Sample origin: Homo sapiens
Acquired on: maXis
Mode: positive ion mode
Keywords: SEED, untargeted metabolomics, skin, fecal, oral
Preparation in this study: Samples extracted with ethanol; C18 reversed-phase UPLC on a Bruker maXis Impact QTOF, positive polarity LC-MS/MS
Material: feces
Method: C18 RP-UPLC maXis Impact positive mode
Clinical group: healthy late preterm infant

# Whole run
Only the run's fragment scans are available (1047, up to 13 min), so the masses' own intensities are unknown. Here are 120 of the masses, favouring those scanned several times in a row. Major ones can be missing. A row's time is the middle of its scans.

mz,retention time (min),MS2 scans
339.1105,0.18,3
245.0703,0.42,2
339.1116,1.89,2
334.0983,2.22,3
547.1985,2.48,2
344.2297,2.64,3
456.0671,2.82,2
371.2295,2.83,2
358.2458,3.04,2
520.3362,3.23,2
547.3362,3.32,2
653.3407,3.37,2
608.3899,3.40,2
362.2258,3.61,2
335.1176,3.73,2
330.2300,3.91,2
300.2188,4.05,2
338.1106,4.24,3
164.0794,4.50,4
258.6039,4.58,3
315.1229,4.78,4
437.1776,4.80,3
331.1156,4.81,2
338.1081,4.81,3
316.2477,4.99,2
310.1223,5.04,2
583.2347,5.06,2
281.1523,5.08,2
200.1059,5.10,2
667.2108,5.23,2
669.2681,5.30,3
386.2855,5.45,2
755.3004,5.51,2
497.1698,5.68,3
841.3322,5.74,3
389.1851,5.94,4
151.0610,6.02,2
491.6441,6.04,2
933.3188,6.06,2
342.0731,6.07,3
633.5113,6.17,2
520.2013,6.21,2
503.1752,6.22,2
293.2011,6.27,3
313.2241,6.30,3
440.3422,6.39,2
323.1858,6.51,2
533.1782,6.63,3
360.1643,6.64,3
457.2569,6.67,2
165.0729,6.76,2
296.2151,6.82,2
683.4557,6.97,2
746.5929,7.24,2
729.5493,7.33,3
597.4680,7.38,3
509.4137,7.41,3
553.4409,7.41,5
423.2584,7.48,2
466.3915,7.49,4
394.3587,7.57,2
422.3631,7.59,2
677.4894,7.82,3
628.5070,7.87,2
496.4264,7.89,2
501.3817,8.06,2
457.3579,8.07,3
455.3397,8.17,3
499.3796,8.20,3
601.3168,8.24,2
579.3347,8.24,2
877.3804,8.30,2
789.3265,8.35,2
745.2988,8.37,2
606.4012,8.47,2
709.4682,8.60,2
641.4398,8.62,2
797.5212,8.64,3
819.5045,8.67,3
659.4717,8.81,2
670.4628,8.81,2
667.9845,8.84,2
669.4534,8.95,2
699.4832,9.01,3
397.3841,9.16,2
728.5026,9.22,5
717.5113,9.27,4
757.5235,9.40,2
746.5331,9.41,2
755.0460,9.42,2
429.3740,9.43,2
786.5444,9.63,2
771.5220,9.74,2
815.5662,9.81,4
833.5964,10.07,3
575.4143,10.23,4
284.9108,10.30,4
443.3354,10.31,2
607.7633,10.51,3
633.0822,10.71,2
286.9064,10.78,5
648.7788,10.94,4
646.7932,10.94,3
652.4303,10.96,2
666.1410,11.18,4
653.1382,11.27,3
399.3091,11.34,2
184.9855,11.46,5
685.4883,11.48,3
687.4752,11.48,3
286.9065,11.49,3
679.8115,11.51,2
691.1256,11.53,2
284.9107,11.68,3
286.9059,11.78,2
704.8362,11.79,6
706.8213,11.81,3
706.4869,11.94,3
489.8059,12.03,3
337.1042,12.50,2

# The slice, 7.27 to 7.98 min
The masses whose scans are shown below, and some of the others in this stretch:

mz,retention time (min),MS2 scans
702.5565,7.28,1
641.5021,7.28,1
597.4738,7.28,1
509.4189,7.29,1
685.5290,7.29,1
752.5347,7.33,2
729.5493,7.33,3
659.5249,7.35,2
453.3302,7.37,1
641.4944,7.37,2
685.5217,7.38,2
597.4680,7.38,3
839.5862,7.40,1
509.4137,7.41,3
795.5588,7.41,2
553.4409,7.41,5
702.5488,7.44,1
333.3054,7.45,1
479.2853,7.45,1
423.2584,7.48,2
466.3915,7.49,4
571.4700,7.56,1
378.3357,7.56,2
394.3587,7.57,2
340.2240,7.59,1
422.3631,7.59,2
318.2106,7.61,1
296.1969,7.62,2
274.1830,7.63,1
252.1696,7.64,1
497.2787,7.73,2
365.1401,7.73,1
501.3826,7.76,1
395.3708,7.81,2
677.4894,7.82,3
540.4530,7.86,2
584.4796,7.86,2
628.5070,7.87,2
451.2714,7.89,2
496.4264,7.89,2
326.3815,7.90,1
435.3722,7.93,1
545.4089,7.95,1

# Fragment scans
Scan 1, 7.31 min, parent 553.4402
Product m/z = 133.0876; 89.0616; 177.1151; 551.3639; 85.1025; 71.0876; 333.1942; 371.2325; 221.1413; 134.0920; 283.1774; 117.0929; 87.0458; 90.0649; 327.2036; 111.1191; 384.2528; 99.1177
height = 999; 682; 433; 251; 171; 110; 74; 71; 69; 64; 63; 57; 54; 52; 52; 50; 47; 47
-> Tentative composition C28H61N2O8+. This ion alone may not settle the call. (p = 0.77)

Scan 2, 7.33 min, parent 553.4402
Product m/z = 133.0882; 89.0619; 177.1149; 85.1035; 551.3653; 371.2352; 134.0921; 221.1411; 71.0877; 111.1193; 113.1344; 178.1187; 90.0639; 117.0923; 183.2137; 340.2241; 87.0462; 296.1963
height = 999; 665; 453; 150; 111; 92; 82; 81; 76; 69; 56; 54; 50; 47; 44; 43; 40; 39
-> Tentative composition C28H61N2O8+. This ion alone may not settle the call. (p = 0.78)

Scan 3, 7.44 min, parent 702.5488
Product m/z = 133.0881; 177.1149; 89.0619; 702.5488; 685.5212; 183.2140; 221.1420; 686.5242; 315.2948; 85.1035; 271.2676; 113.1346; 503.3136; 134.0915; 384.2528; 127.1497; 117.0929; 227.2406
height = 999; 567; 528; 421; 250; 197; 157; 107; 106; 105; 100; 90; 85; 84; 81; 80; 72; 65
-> Precursor loses NH3 to 685.5212. Small ions: 127.1497 C9H19+, 117.0929 C6H13O2+.

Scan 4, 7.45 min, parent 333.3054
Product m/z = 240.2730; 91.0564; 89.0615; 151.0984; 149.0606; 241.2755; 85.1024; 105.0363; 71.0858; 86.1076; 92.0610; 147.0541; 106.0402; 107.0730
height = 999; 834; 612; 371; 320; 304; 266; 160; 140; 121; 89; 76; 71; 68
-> Small ions: 89.0615 C4H9O2+, 85.1024 C6H13+, 71.0858 C5H11+.

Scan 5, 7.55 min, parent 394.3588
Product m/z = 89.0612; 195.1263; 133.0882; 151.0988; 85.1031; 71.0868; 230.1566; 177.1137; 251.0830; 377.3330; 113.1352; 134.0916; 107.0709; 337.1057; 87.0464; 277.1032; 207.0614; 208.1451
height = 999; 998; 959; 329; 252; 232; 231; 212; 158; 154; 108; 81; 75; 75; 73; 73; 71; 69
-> Ion formula C21H48NO5+; adduct and structure open. This scan alone may not settle the call.

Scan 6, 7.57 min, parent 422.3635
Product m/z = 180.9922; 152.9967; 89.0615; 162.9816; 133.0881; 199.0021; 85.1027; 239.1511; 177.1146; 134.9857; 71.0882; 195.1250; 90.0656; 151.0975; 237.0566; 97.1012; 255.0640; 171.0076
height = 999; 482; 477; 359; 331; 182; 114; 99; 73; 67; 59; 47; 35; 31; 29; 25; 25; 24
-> Small ions: 89.0615 C4H9O2+, 85.1027 C6H13+.

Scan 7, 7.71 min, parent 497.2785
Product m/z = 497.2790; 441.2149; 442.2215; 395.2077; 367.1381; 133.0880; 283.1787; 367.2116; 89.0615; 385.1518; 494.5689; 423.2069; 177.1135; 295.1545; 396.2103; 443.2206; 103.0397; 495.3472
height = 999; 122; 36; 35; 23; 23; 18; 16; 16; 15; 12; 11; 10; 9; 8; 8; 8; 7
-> Tentative composition C24H42NaO9+. This scan alone may not settle the call. (p = 0.67)

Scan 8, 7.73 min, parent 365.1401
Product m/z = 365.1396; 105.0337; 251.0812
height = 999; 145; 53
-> [M+Na]+ of C20H22O5; a weak lead is Di(propylene glycol) dibenzoate, CC(COCC(C)OC(=O)c1ccccc1)OC(=O)c1ccccc1 or something close to it. This scan alone may not settle the call. (p = 0.59).
Chance of each structure for C20H22O5 [M+Na]+:
- Di(propylene glycol) dibenzoate, CC(COCC(C)OC(=O)c1ccccc1)OC(=O)c1ccccc1, p=10%
- 3-(3-benzoyloxypropoxy)propyl benzoate, O=C(OCCCOCCCOC(=O)c1ccccc1)c1ccccc1, p=5%
- 2-(2-benzoyloxypropoxy)propyl benzoate, CC(COC(=O)c1ccccc1)OCC(C)OC(=O)c1ccccc1, p=4%
- [2-(benzoyloxymethyl)-2-(hydroxymethyl)butyl] benzoate, CCC(CO)(COC(=O)c1ccccc1)COC(=O)c1ccccc1, p=3%
- something else, p=78%

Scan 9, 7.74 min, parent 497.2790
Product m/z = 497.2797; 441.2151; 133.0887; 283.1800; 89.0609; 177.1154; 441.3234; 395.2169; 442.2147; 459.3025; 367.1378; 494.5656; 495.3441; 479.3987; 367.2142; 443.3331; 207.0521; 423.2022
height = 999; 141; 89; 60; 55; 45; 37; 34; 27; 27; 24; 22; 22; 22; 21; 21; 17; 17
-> Precursor loses C4H8 to 441.2151. Small ions: 89.0609 C4H9O2+.

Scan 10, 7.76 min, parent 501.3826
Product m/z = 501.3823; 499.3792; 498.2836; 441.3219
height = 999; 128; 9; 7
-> Tentative composition C26H54NaO7+. This ion alone may not settle the call.

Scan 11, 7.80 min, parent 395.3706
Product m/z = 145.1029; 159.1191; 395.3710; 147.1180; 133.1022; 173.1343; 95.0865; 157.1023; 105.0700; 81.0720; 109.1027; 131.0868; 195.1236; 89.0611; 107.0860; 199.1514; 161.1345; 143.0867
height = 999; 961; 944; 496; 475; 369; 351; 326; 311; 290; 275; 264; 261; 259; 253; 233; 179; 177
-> Assigned product ions: 147.1180 C11H15+, 145.1029 C11H13+. Ion C29H47+, likely [M+H-2H2O]+ of C29H50O2; structure open. (p = 0.90)

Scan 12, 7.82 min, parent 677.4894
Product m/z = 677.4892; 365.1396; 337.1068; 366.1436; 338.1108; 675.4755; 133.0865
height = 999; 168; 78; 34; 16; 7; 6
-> Tentative composition C34H70NaO11+. This ion alone may not settle the call.

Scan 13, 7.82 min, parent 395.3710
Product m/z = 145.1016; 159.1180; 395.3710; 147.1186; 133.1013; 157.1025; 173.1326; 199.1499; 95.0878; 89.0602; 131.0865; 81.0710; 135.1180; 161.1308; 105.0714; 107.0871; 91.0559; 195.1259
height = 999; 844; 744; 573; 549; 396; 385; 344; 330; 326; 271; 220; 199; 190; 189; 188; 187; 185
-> Peaks explained: 159.1180 C12H15+, 145.1016 C11H13+. Ion C29H47+, likely [M+H-2H2O]+ of C29H50O2; structure open. (p = 0.88)

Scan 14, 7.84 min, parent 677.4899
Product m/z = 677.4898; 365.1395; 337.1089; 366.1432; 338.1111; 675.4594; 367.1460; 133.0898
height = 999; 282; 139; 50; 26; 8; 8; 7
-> Tentative composition C34H70NaO11+. This ion alone may not settle the call.

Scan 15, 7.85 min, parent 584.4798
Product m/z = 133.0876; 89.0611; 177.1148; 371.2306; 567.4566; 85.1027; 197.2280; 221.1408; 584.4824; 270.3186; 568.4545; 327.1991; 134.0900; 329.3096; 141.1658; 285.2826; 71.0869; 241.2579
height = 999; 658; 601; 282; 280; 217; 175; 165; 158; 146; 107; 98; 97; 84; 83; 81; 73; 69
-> Tentative composition C30H66NO9+. This scan alone may not settle the call. (p = 0.80)

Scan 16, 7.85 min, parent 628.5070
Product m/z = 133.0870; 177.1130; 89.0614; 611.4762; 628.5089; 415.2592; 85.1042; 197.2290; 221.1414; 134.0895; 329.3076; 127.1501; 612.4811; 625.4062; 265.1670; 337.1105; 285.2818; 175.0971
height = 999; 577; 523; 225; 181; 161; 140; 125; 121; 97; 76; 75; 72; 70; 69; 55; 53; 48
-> Tentative composition C32H70NO10+. This scan alone may not settle the call. (p = 0.63).
Chance of each structure for C32H66O10 [M+NH4]+:
- CCCCCCCCCCCCCCOCCOCCOCCOCCOCCOCCOCCOCCOCCO, p=26%
- CCCCCCCCOCCOCCOCCOCCOCCOCCOCCOCCOCCOCCCCCC, p=3%
- CCCCCCCOCCOCCOCCOCCOCCOCCOCCOCCOCCOCCCCCCC, p=3%
- something else, p=68%

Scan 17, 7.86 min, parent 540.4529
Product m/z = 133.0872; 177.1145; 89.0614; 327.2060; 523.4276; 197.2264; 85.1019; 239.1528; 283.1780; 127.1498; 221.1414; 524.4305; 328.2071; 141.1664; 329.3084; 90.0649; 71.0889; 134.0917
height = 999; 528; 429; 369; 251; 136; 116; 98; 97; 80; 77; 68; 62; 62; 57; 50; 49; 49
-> Tentative composition C28H62NO8+. This scan alone may not settle the call. (p = 0.68)

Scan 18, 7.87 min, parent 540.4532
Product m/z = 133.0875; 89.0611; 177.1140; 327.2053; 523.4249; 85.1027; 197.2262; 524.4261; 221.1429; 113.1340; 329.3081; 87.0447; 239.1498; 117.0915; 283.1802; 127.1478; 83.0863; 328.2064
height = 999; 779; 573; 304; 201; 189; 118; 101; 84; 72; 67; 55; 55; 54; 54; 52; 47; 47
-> Tentative composition C28H62NO8+. This scan alone may not settle the call. (p = 0.67).
Chance of each structure for C28H58O8 [M+NH4]+:
- CCCCCCCCCCCCCCOCCOCCOCCOCCOCCOCCOCCO, p=35%
- something else, p=65%

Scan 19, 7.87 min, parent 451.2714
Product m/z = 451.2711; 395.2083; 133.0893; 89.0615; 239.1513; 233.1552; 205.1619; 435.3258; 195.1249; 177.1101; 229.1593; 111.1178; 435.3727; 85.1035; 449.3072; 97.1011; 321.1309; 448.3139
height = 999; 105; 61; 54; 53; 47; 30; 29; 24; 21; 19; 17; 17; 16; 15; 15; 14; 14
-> Tentative composition C23H40NaO7+. This ion alone may not settle the call. (p = 0.72)

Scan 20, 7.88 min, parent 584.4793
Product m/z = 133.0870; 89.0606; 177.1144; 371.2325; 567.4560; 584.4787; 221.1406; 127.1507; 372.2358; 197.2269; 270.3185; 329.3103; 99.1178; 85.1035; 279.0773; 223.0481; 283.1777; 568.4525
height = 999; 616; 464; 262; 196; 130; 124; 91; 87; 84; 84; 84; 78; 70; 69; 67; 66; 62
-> Tentative composition C30H66NO9+. This scan alone may not settle the call. (p = 0.63)

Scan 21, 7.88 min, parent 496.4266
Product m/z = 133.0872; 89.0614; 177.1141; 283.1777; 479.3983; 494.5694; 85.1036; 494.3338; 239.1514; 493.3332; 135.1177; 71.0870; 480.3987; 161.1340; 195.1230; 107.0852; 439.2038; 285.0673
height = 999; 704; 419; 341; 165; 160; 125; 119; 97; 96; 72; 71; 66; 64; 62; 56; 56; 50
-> Ion C26H58NO7+, likely [M+NH4]+ of C26H54O7; structure open. This scan alone may not settle the call. (p = 0.84).
Chance of each structure for C26H54O7 [M+NH4]+:
- 3,6,9,12,15,18-Hexaoxadotriacontan-1-ol, CCCCCCCCCCCCCCOCCOCCOCCOCCOCCOCCO, p=28%
- CCCCCCCCCCCCC(C)OCCOCCOCCOCCOCCOCCO (in silico), p=5%
- something else, p=67%

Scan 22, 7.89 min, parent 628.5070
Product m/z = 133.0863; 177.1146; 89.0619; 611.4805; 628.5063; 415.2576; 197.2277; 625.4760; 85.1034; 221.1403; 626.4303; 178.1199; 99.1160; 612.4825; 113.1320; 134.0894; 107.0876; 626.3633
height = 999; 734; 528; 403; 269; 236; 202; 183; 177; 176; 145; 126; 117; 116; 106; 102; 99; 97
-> Tentative composition C32H70NO10+. This scan alone may not settle the call. (p = 0.73)

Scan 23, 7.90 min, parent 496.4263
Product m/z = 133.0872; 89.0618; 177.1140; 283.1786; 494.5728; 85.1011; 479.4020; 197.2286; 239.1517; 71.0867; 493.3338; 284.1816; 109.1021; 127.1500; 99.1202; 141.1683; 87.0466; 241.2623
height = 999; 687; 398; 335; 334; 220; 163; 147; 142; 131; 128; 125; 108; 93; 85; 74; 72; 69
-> Peaks explained: 283.1786 C12H27O7+, 85.1011 C6H13+. [M+NH4]+ of C26H54O7; a weak lead is 3,6,9,12,15,18-Hexaoxadotriacontan-1-ol, CCCCCCCCCCCCCCOCCOCCOCCOCCOCCOCCO or something close to it. (p = 0.53) Likely class: Organooxygen compounds.

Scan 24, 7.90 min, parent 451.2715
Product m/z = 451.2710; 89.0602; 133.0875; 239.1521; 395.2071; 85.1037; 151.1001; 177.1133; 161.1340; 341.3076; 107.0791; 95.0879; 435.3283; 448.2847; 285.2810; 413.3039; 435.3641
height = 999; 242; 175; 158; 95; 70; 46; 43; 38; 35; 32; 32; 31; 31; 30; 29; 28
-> Tentative composition C23H40NaO7+. This ion alone may not settle the call. (p = 0.71)

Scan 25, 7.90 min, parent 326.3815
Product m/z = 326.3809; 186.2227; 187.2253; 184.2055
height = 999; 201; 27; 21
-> [M]+ of C22H48N; a weak lead is Didecyl-dimethylammonium, CCCCCCCCCC[N+](C)(C)CCCCCCCCCC or something close to it. This scan alone may not settle the call. (p = 0.67)

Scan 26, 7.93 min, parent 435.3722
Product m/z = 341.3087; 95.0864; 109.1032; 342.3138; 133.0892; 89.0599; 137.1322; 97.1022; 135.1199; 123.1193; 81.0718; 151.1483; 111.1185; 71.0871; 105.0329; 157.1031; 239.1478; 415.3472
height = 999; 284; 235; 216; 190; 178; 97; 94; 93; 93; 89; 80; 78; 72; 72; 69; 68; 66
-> Formula candidates: C24H51O6+, score 0.11. Small ions: 111.1185 C8H15+, 97.1022 C7H13+, 95.0864 C7H11+, 89.0599 C4H9O2+, 81.0718 C6H9+.

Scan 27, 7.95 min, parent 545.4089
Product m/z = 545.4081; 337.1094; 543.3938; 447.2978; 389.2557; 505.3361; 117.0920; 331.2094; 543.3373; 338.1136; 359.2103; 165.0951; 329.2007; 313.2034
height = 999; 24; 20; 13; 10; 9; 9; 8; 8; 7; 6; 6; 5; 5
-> Tentative composition C28H58NaO8+. This ion alone may not settle the call.

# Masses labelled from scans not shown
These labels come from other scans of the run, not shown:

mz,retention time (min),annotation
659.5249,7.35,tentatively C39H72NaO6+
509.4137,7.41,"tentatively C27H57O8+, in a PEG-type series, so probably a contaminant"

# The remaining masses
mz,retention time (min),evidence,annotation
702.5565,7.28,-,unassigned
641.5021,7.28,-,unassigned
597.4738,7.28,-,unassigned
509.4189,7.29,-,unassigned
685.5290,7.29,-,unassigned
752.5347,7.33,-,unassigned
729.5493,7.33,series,"probably a PEG-type polymer or detergent, in a series 44.026 Da apart in neutral mass"
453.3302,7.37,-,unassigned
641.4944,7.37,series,"probably a PEG-type polymer or detergent, in a series 44.026 Da apart in neutral mass"
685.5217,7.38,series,"probably a PEG-type polymer or detergent, in a series 44.026 Da apart in neutral mass"
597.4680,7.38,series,"probably a PEG-type polymer or detergent, in a series 44.026 Da apart in neutral mass"
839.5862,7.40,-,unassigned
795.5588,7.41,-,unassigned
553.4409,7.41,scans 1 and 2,tentatively C28H61N2O8+
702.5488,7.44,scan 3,unassigned
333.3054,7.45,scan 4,unassigned
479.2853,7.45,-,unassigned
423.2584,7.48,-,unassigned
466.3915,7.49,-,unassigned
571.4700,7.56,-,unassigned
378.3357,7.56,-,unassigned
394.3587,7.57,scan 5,probably C21H48NO5+
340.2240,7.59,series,"probably a PEG-type polymer or detergent, in a series 44.026 Da apart in neutral mass"
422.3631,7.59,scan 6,unassigned
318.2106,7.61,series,"probably a PEG-type polymer or detergent, in a series 44.026 Da apart in neutral mass"
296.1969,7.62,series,"probably a PEG-type polymer or detergent, in a series 44.026 Da apart in neutral mass"
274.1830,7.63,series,"probably a PEG-type polymer or detergent, in a series 44.026 Da apart in neutral mass"
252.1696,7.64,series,"probably a PEG-type polymer or detergent, in a series 44.026 Da apart in neutral mass"
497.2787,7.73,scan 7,tentatively C24H42NaO9+
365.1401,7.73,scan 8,"tentatively Di(propylene glycol) dibenzoate or an isomer, C20H22O5 [M+Na]+, usually a lab contaminant"
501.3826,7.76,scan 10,tentatively C26H54NaO7+
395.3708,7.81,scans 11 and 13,probably C29H50O2 [M+H-2H2O]+
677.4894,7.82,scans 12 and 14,tentatively C34H70NaO11+
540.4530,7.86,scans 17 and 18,"tentatively C28H62NO8+, in a PEG-type series, so probably a contaminant"
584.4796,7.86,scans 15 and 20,"tentatively C30H66NO9+, in a PEG-type series, so probably a contaminant"
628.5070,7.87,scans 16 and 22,"tentatively C32H70NO10+, in a PEG-type series, so probably a contaminant"
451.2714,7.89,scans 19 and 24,tentatively C23H40NaO7+
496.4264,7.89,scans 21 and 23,"tentatively 3,6,9,12,15,18-Hexaoxadotriacontan-1-ol or an isomer, C26H54O7 [M+NH4]+, usually a lab contaminant"
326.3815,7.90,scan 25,"tentatively Didecyl-dimethylammonium or an isomer, C22H48N [M]+, usually a lab contaminant"
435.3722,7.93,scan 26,unassigned
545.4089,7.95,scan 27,tentatively C28H58NaO8+